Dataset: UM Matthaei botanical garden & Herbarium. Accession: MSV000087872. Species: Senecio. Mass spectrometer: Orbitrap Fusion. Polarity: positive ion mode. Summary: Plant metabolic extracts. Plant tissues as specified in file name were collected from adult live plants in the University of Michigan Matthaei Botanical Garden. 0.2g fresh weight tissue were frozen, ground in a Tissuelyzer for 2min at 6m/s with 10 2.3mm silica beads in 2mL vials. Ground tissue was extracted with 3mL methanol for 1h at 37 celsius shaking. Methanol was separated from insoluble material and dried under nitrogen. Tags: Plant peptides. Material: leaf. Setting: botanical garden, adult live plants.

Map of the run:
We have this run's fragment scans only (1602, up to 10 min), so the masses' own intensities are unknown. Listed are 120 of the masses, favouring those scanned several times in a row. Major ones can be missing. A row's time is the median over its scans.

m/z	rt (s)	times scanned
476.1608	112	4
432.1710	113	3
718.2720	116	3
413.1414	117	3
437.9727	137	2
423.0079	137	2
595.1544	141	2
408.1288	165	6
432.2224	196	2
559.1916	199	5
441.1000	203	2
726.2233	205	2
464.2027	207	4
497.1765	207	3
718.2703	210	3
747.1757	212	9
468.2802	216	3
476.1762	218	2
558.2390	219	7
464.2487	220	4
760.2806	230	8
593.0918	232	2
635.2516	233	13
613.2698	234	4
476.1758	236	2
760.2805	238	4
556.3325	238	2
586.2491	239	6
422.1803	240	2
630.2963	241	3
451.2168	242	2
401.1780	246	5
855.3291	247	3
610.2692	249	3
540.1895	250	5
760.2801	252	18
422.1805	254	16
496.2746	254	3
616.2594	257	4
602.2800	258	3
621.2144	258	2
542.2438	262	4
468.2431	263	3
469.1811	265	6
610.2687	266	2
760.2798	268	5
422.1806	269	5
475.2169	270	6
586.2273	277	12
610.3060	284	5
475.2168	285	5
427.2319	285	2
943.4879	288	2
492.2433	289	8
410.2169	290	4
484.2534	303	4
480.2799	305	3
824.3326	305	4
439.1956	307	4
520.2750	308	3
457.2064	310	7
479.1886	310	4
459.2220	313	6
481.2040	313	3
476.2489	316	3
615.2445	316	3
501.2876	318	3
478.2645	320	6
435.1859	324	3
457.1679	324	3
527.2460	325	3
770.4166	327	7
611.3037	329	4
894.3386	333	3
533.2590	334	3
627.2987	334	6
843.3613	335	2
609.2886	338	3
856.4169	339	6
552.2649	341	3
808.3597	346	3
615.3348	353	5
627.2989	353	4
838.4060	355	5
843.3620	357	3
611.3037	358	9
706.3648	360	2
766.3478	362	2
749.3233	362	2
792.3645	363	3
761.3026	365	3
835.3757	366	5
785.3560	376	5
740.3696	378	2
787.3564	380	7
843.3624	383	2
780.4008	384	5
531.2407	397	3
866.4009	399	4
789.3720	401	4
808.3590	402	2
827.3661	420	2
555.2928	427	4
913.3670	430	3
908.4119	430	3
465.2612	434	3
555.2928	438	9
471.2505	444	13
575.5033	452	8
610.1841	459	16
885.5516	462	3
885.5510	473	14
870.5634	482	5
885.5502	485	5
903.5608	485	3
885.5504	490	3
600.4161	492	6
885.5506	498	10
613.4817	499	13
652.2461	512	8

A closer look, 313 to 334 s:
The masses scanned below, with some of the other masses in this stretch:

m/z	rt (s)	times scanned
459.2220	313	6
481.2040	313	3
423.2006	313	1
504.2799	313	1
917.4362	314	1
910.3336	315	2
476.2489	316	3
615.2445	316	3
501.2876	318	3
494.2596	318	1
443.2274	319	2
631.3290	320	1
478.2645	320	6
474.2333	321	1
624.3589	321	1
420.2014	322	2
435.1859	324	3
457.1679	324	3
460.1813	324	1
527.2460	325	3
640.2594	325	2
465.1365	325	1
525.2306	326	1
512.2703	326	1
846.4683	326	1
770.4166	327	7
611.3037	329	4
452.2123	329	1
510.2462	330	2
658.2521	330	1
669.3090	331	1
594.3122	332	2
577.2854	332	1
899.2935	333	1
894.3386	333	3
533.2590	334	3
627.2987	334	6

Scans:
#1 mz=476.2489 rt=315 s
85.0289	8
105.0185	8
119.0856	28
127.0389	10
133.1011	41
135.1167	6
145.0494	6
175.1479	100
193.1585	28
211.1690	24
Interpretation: C22H38NO10+; most likely C22H34O10 as [M+NH4]+. No structure assigned. Estimated probability 0.94.
Chance of each structure for C22H34O10 [M+NH4]+: CC1=CC(=O)CC(C)(C)C1CCC(C)OC1OC(COC(=O)CC(=O)O)C(O)C(O)C1O, p=38% | CC(=O)CCC1=C(C)CC(OC2OC(COC(=O)CC(=O)O)C(O)C(O)C2O)CC1(C)C (in silico), p=4% | not listed, p=58%
Peak formulas, by exact mass: 85.0289 = C4H5O2+ | 105.0185 = C3H5O4+ | 119.0856 = C9H11+ | 127.0389 = C6H7O3+ | 133.1011 = C10H13+ | 135.1167 = C10H15+ | 145.0494 = C6H9O4+ | 175.1479 = C13H19+ | 193.1585 = C13H21O+ | 211.1690 = C13H23O2+

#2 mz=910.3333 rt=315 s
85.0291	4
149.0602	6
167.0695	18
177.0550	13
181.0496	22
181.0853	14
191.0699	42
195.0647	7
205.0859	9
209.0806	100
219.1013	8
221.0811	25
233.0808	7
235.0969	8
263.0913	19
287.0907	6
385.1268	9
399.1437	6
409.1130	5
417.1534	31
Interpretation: C42H56NO21+; most likely C42H52O21 as [M+NH4]+. No structure assigned. Estimated probability 0.97. Likely class: Lignan glycosides.
Peak formulas, by exact mass: 85.0291 = C4H5O2+ | 149.0602 = C9H9O2+ | 167.0695 = C9H11O3+ | 177.0550 = C10H9O3+ | 181.0496 = C9H9O4+ | 181.0853 = C10H13O3+ | 191.0699 = C11H11O3+ | 195.0647 = C10H11O4+ | 205.0859 = C12H13O3+ | 209.0806 = C11H13O4+ | 219.1013 = C13H15O3+ | 221.0811 = C12H13O4+ | 233.0808 = C13H13O4+ | 235.0969 = C13H15O4+ | 263.0913 = C14H15O5+ | 287.0907 = C16H15O5+ | 385.1268 = C21H21O7+ | 399.1437 = C22H23O7+ | 409.1130 = C19H21O10+ | 417.1534 = C22H25O8+

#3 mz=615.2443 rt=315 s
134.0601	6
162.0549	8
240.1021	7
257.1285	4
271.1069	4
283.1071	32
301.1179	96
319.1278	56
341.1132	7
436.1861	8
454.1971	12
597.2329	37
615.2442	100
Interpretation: C33H35N4O8+; most likely C33H34N4O8 as [M+H]+. No structure assigned. Estimated probability 0.80.
Peak formulas, by exact mass: 134.0601 = C8H8NO+ | 162.0549 = C9H8NO2+ | 240.1021 = C15H14NO2+ | 257.1285 = C15H17N2O2+ | 271.1069 = C15H15N2O3+ | 283.1071 = C16H15N2O3+ | 301.1179 = C16H17N2O4+ | 319.1278 = C16H19N2O5+ | 341.1132 = C18H17N2O5+ | 436.1861 = C24H26N3O5+ | 454.1971 = C24H28N3O6+ | 597.2329 = C33H33N4O7+ loss of H2O | 615.2442 = C33H35N4O8+ (precursor)

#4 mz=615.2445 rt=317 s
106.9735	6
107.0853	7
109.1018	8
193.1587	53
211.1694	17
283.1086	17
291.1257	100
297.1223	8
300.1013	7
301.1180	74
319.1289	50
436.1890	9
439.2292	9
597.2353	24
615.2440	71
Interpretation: Best ion formula, uncertain: C33H35N4O8+. Estimated probability 0.70.
Chance of each structure for C33H34N4O8 [M+H]+: COc1cc(-c2ccc(N3CCCN(c4ccc(-c5cc(OC)c(C(=O)O)c(OC)c5)cn4)CC3)nc2)cc(OC)c1C(=O)O, p=14% | not listed, p=86%
Peak formulas, by exact mass: 107.0853 = C8H11+ | 109.1018 = C8H13+ | 193.1587 = C13H21O+ | 211.1694 = C13H23O2+ | 283.1086 = C16H15N2O3+ | 297.1223 = C17H17N2O3+ | 300.1013 = C20H14NO2+ | 301.1180 = C16H17N2O4+ | 319.1289 = C16H19N2O5+ | 439.2292 = C30H31O3+ | 597.2353 = C33H33N4O7+ loss of H2O | 615.2440 = C33H35N4O8+ (precursor)

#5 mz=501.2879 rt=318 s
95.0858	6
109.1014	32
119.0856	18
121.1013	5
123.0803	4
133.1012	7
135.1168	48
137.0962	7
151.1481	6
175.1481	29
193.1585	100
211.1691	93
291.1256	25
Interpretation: Formula candidates: C26H45O7S+ 0.31. By mass alone: 151.1481 C11H19+, 137.0962 C9H13O+, 135.1168 C10H15+, 133.1012 C10H13+, 121.1013 C9H13+, 119.0856 C9H11+, 109.1014 C8H13+, 95.0858 C7H11+.

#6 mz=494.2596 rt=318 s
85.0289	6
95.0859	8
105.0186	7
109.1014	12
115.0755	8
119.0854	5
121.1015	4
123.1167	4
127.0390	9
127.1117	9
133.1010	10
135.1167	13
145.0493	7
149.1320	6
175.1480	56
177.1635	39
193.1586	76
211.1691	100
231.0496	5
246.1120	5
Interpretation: C22H40NO11+; most likely C22H36O11 as [M+NH4]+. No structure assigned. Estimated probability 0.94.
Peak formulas, by exact mass: 85.0289 = C4H5O2+ | 95.0859 = C7H11+ | 105.0186 = C3H5O4+ | 109.1014 = C8H13+ | 115.0755 = C6H11O2+ | 119.0854 = C9H11+ | 121.1015 = C9H13+ | 123.1167 = C9H15+ | 127.0390 = C6H7O3+ | 127.1117 = C8H15O+ | 133.1010 = C10H13+ | 135.1167 = C10H15+ | 145.0493 = C6H9O4+ | 149.1320 = C11H17+ | 175.1480 = C13H19+ | 177.1635 = C13H21+ | 193.1586 = C13H21O+ | 211.1691 = C13H23O2+ | 231.0496 = C9H11O7+ | 246.1120 = C14H16NO3+

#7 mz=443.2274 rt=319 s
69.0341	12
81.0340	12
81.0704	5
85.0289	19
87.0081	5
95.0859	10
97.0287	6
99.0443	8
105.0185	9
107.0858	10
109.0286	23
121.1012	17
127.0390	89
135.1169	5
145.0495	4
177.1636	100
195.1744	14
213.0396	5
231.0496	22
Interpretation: Composition C22H35O9+; not identified further. Estimated probability 0.99.
Peak formulas, by exact mass: 69.0341 = C4H5O+ | 81.0340 = C5H5O+ | 81.0704 = C6H9+ | 85.0289 = C4H5O2+ | 87.0081 = C3H3O3+ | 95.0859 = C7H11+ | 97.0287 = C5H5O2+ | 99.0443 = C5H7O2+ | 105.0185 = C3H5O4+ | 107.0858 = C8H11+ | 109.0286 = C6H5O2+ | 121.1012 = C9H13+ | 127.0390 = C6H7O3+ | 135.1169 = C10H15+ | 145.0495 = C6H9O4+ | 177.1636 = C13H21+ | 195.1744 = C13H23O+ | 213.0396 = C9H9O6+ | 231.0496 = C9H11O7+

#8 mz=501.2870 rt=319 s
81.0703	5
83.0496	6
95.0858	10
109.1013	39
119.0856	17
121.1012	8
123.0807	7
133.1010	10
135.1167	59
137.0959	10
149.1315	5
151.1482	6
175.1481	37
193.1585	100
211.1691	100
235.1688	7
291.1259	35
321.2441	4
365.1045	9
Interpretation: Formula candidates: C26H45O7S+ 0.09. By mass alone: 151.1482 C11H19+, 135.1167 C10H15+, 133.1010 C10H13+, 123.0807 C8H11O+, 121.1012 C9H13+, 119.0856 C9H11+, 109.1013 C8H13+, 95.0858 C7H11+, 83.0496 C5H7O+.

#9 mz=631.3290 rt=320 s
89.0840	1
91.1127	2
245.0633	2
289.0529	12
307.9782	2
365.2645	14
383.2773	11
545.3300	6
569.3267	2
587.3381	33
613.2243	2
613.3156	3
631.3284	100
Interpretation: C29H52NaO13+; most likely C29H52O13 as [M+Na]+. No structure assigned. Estimated probability 0.73.
Peak formulas, by exact mass: 245.0633 = C8H14NaO7+ | 289.0529 = C9H14NaO9+ | 383.2773 = C20H40NaO5+ | 545.3300 = C26H50NaO10+ loss of C3H2O3 | 587.3381 = C28H52NaO11+ loss of CO2 | 631.3284 = C29H52NaO13+ (precursor)

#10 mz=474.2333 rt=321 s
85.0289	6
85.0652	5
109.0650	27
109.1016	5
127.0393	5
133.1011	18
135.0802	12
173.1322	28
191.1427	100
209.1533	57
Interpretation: C22H36NO10+; most likely C22H32O10 as [M+NH4]+. No structure assigned. Estimated probability 0.99.
Peak formulas, by exact mass: 85.0289 = C4H5O2+ | 85.0652 = C5H9O+ | 109.0650 = C7H9O+ | 109.1016 = C8H13+ | 127.0393 = C6H7O3+ | 133.1011 = C10H13+ | 135.0802 = C9H11O+ | 173.1322 = C13H17+ | 191.1427 = C13H19O+ | 209.1533 = C13H21O2+

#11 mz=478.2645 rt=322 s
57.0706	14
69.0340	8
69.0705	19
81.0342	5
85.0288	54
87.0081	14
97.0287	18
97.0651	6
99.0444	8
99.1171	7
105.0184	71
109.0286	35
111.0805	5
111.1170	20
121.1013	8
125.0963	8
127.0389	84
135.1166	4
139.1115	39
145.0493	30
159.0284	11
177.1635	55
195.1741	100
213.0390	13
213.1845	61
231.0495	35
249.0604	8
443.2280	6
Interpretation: C22H40NO10+; most likely C22H36O10 as [M+NH4]+. No structure assigned. Estimated probability 0.96.
Peak formulas, by exact mass: 57.0706 = C4H9+ | 69.0340 = C4H5O+ | 69.0705 = C5H9+ | 81.0342 = C5H5O+ | 85.0288 = C4H5O2+ | 87.0081 = C3H3O3+ | 97.0287 = C5H5O2+ | 97.0651 = C6H9O+ | 99.0444 = C5H7O2+ | 99.1171 = C7H15+ | 105.0184 = C3H5O4+ | 109.0286 = C6H5O2+ | 111.0805 = C7H11O+ | 111.1170 = C8H15+ | 121.1013 = C9H13+ | 125.0963 = C8H13O+ | 127.0389 = C6H7O3+ | 135.1166 = C10H15+ | 139.1115 = C9H15O+ | 145.0493 = C6H9O4+ | 159.0284 = C6H7O5+ | 177.1635 = C13H21+ | 195.1741 = C13H23O+ | 213.0390 = C9H9O6+ | 213.1845 = C13H25O2+ | 231.0495 = C9H11O7+ | 249.0604 = C9H13O8+ | 443.2280 = C22H35O9+ loss of H2O + NH3

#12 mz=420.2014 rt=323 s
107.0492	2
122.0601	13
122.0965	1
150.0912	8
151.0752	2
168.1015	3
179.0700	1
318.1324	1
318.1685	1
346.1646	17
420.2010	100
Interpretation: C22H30NO7+; most likely C22H29NO7 as [M+H]+. No structure assigned. Estimated probability 0.93. Likely class: Carboxylic acids and derivatives.
Peak formulas, by exact mass: 107.0492 = C7H7O+ | 122.0601 = C7H8NO+ | 122.0965 = C8H12N+ | 150.0912 = C9H12NO+ | 151.0752 = C9H11O2+ | 168.1015 = C9H14NO2+ | 179.0700 = C10H11O3+ | 318.1324 = C17H20NO5+ | 346.1646 = C19H24NO5+ loss of C3H6O2 | 420.2010 = C22H30NO7+ (precursor)

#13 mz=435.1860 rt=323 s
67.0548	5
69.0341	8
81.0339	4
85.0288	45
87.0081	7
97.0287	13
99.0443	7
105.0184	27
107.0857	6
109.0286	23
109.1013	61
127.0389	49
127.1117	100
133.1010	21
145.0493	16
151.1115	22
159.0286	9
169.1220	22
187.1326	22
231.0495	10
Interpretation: Composition C19H31O11+; not identified further. Estimated probability 0.93.
Peak formulas, by exact mass: 67.0548 = C5H7+ | 69.0341 = C4H5O+ | 81.0339 = C5H5O+ | 85.0288 = C4H5O2+ | 87.0081 = C3H3O3+ | 97.0287 = C5H5O2+ | 99.0443 = C5H7O2+ | 105.0184 = C3H5O4+ | 107.0857 = C8H11+ | 109.0286 = C6H5O2+ | 109.1013 = C8H13+ | 127.0389 = C6H7O3+ | 127.1117 = C8H15O+ | 133.1010 = C10H13+ | 145.0493 = C6H9O4+ | 151.1115 = C10H15O+ | 159.0286 = C6H7O5+ | 169.1220 = C10H17O2+ | 187.1326 = C10H19O3+ | 231.0495 = C9H11O7+

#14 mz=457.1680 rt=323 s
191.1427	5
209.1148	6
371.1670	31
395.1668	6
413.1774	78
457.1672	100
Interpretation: C19H30NaO11+; most likely C19H30O11 as [M+Na]+. No structure assigned. Estimated probability 0.91.
Peak formulas, by exact mass: 191.1427 = C13H19O+ | 209.1148 = C10H18NaO3+ | 371.1670 = C16H28NaO8+ loss of C3H2O3 | 395.1668 = C18H28NaO8+ loss of CH2O3 | 413.1774 = C18H30NaO9+ loss of CO2 | 457.1672 = C19H30NaO11+ (precursor)

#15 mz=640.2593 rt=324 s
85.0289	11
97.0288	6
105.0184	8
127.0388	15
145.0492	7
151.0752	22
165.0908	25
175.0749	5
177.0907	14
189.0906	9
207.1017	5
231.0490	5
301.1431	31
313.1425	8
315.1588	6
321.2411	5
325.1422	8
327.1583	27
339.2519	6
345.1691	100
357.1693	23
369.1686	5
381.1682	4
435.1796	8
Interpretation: C30H42NO14+; most likely C30H38O14 as [M+NH4]+. No structure assigned. Estimated probability 0.98. Likely class: 2-arylbenzofuran flavonoids.
Peak formulas, by exact mass: 85.0289 = C4H5O2+ | 97.0288 = C5H5O2+ | 105.0184 = C3H5O4+ | 127.0388 = C6H7O3+ | 145.0492 = C6H9O4+ | 151.0752 = C9H11O2+ | 165.0908 = C10H13O2+ | 175.0749 = C11H11O2+ | 177.0907 = C11H13O2+ | 189.0906 = C12H13O2+ | 207.1017 = C12H15O3+ | 231.0490 = C9H11O7+ | 301.1431 = C18H21O4+ | 313.1425 = C19H21O4+ | 315.1588 = C19H23O4+ | 321.2411 = C20H33O3+ | 325.1422 = C20H21O4+ | 327.1583 = C20H23O4+ | 339.2519 = C20H35O4+ | 345.1691 = C20H25O5+ | 357.1693 = C21H25O5+ | 369.1686 = C22H25O5+ | 381.1682 = C23H25O5+

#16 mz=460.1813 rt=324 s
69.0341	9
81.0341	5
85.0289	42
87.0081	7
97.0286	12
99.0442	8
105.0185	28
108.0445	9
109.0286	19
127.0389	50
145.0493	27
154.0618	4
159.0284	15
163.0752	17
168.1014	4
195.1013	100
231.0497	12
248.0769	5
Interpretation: C20H30NO11+; most likely C20H26O11 as [M+NH4]+. No structure assigned. Estimated probability 0.99.
Chance of each structure for C20H26O11 [M+NH4]+: C=CCc1cc(OC)c(OC2OC(COC(=O)CC(=O)O)C(O)C(O)C2O)c(OC)c1 (in silico), p=11% | not listed, p=89%
Peak formulas, by exact mass: 69.0341 = C4H5O+ | 81.0341 = C5H5O+ | 85.0289 = C4H5O2+ | 87.0081 = C3H3O3+ | 97.0286 = C5H5O2+ | 99.0442 = C5H7O2+ | 105.0185 = C3H5O4+ | 109.0286 = C6H5O2+ | 127.0389 = C6H7O3+ | 145.0493 = C6H9O4+ | 159.0284 = C6H7O5+ | 163.0752 = C10H11O2+ | 168.1014 = C9H14NO2+ | 195.1013 = C11H15O3+ | 231.0497 = C9H11O7+ | 248.0769 = C9H14NO7+

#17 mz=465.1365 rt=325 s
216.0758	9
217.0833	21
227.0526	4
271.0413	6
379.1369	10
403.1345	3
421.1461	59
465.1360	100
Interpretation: Comes out with scan 16, and together they fit one molecule, C20H26O11, as [M+NH4]+ there and [M+Na]+ here. The ion is then C20H26NaO11+.
Chance of each structure for C20H26O11 [M+Na]+: CC=Cc1cc(OC)c(OC2OC(COC(=O)CC(=O)O)C(O)C(O)C2O)c(OC)c1 (in silico), p=18% | not listed, p=82%
Peak formulas, by exact mass: 216.0758 = C11H13NaO3+• | 217.0833 = C11H14NaO3+ | 227.0526 = C8H12NaO6+ | 271.0413 = C9H12NaO8+ | 379.1369 = C17H24NaO8+ loss of C3H2O3 | 421.1461 = C19H26NaO9+ loss of CO2 | 465.1360 = C20H26NaO11+ (precursor)

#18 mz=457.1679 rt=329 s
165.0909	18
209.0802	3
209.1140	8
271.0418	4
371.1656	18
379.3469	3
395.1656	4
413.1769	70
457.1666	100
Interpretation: C19H30NaO11+; most likely C19H30O11 as [M+Na]+. No structure assigned. Estimated probability 0.88.
Peak formulas, by exact mass: 165.0909 = C10H13O2+ | 209.0802 = C11H13O4+ | 209.1140 = C10H18NaO3+ | 271.0418 = C9H12NaO8+ | 413.1769 = C18H30NaO9+ loss of CO2 | 457.1666 = C19H30NaO11+ (precursor)

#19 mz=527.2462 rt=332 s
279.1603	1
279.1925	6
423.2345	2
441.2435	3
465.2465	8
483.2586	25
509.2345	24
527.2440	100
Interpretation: C24H40NaO11+; most likely C24H40O11 as [M+Na]+. No structure assigned. Estimated probability 0.73.
Peak formulas, by exact mass: 279.1603 = C16H23O4+ | 279.1925 = C15H28NaO3+ | 423.2345 = C21H36NaO7+ | 465.2465 = C23H38NaO8+ loss of CH2O3 | 483.2586 = C23H40NaO9+ loss of CO2 | 509.2345 = C24H38NaO10+ loss of H2O | 527.2440 = C24H40NaO11+ (precursor)

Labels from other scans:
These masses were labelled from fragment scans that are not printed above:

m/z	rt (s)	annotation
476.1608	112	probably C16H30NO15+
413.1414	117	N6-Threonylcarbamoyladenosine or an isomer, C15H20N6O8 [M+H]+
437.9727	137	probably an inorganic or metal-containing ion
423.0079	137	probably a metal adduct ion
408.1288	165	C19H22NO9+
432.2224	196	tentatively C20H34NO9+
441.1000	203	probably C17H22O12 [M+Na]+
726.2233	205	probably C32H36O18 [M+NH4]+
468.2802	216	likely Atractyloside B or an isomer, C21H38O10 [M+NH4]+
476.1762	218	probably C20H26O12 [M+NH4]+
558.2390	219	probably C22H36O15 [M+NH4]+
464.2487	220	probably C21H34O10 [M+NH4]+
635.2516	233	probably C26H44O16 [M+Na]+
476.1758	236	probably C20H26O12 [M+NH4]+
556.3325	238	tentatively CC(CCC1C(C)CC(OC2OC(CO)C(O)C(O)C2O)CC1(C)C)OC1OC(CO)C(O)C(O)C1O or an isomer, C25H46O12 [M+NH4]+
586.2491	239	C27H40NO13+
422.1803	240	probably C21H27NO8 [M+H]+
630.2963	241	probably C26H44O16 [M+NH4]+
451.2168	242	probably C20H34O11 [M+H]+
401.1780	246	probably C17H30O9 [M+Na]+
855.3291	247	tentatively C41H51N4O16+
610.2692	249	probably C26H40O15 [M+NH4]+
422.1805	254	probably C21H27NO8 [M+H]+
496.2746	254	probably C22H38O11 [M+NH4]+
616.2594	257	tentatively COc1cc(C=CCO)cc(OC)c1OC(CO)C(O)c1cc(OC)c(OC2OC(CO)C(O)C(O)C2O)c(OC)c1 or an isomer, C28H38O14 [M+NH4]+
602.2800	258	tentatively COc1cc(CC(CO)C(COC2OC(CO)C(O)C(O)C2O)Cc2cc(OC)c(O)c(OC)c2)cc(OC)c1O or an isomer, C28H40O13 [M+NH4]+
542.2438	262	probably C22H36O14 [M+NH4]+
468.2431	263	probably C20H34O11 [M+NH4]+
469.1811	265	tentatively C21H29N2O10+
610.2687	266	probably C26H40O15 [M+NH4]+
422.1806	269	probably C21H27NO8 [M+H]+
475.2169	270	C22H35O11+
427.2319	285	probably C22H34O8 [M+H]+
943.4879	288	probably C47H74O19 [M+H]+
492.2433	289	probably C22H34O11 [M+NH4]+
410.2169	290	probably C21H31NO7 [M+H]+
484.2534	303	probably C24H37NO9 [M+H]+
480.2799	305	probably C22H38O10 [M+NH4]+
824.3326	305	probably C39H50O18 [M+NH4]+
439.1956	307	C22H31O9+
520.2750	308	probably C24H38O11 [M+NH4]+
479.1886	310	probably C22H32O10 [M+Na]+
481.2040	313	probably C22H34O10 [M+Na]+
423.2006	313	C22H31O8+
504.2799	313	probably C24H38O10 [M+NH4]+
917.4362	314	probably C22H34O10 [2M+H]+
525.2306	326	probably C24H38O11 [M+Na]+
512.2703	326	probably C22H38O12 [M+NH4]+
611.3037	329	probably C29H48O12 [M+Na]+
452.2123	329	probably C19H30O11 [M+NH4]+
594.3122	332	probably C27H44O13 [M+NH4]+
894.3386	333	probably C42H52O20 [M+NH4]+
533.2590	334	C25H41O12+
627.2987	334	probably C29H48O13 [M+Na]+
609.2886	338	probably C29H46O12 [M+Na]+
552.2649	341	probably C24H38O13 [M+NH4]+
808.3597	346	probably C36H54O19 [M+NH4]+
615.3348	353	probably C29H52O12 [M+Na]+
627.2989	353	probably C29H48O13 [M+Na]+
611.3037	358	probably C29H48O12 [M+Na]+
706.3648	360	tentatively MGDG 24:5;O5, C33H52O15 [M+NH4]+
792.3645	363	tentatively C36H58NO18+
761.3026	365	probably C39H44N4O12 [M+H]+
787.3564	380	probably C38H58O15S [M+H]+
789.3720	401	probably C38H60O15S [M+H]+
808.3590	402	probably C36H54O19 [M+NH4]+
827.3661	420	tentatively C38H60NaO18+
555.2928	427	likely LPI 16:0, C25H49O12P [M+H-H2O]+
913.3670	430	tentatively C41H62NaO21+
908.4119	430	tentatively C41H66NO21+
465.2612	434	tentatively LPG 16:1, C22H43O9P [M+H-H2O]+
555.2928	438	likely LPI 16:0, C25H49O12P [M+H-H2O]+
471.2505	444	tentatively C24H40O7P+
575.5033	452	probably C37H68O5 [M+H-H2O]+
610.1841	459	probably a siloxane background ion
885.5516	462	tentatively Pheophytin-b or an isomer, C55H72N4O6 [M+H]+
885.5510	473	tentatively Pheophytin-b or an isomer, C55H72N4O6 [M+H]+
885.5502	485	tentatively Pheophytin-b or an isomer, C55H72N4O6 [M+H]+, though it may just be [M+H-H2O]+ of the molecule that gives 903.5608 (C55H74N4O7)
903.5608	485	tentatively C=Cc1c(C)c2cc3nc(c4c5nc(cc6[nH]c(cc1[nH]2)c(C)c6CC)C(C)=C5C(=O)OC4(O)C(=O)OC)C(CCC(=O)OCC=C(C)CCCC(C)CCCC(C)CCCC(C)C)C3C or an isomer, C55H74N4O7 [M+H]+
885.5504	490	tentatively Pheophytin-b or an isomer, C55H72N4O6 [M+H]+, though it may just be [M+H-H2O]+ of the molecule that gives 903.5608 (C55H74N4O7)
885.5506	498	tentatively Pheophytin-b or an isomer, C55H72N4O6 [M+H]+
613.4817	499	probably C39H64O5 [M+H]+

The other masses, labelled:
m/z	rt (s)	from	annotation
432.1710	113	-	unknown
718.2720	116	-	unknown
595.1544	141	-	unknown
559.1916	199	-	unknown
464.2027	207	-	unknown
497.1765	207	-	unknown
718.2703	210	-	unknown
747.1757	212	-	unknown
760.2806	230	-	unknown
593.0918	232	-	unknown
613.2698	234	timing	probably [M+H]+ of the molecule that gives 635.2516 (C26H44O16)
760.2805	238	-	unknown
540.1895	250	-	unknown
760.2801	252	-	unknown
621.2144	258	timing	probably [M+Na]+ of the molecule that gives 616.2594 (C28H38O14)
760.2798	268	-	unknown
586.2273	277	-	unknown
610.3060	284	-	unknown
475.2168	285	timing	probably [M+H]+ of the molecule that gives 492.2433 (C22H34O11)
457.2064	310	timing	probably [M+H]+ of the molecule that gives 479.1886 (C22H32O10)
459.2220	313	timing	probably [M+H]+ of the molecule that gives 481.2040 (C22H34O10)
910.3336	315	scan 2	probably C42H52O21 [M+NH4]+
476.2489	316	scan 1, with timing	probably [M+NH4]+ of the molecule that gives 481.2040 (C22H34O10)
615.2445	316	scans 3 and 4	probably C33H34N4O8 [M+H]+
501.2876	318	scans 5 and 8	unknown
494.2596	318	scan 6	probably C22H36O11 [M+NH4]+
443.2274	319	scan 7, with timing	probably [M+H-H2O]+ of the molecule that gives 478.2645 (C22H36O10)
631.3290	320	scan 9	probably C29H52O13 [M+Na]+
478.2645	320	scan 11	probably C22H36O10 [M+NH4]+
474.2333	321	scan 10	probably C22H32O10 [M+NH4]+
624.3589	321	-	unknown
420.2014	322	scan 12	probably C22H29NO7 [M+H]+
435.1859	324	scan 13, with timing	probably [M+H]+ of the molecule that gives 457.1679 (C19H30O11)
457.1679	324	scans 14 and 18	probably C19H30O11 [M+Na]+
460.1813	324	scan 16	probably C20H26O11 [M+NH4]+
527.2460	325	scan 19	probably C24H40O11 [M+Na]+
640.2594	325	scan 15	probably C30H38O14 [M+NH4]+
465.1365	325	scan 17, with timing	probably [M+Na]+ of the molecule that gives 460.1813 (C20H26O11)
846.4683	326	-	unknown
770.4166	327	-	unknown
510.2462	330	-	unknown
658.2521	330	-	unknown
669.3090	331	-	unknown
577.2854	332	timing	probably [M+H]+ of the molecule that gives 594.3122 (C27H44O13)
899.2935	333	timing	probably [M+Na]+ of the molecule that gives 894.3386 (C42H52O20)
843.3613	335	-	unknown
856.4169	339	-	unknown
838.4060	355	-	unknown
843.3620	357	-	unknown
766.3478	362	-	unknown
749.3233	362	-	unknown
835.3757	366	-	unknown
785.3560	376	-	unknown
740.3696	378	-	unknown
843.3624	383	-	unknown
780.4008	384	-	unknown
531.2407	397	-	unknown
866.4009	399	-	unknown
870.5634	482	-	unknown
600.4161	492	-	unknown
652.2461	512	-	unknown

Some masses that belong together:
- At 233 s, 2 masses probably come from one molecule, C26H44O16: 635.2516 [M+Na]+ and 613.2698 [M+H]+.
- At 257 s, 2 masses probably come from one molecule, tentatively COc1cc(C=CCO)cc(OC)c1OC(CO)C(O)c1cc(OC)c(OC2OC(CO)C(O)C(O)C2O)c(OC)c1 or an isomer (C28H38O14): 616.2594 [M+NH4]+ and 621.2144 [M+Na]+.
- At 289 s, 2 masses probably come from one molecule, C22H34O11: 492.2433 [M+NH4]+ and 475.2168 [M+H]+.
- At 310 s, 2 masses probably come from one molecule, C22H32O10: 479.1886 [M+Na]+ and 457.2064 [M+H]+.
- At 313 s, 3 masses probably come from one molecule, C22H34O10: 481.2040 [M+Na]+, 459.2220 [M+H]+ and 476.2489 [M+NH4]+.
- At 320 s, 2 masses probably come from one molecule, C22H36O10: 478.2645 [M+NH4]+ and 443.2274 [M+H-H2O]+.
- At 324 s, 2 masses probably come from one molecule, C19H30O11: 457.1679 [M+Na]+ and 435.1859 [M+H]+.
- At 324 s, 2 masses probably come from one molecule, C20H26O11: 460.1813 [M+NH4]+ and 465.1365 [M+Na]+.
- At 332 s, 2 masses probably come from one molecule, C27H44O13: 594.3122 [M+NH4]+ and 577.2854 [M+H]+.
- At 333 s, 2 masses probably come from one molecule, C42H52O20: 894.3386 [M+NH4]+ and 899.2935 [M+Na]+.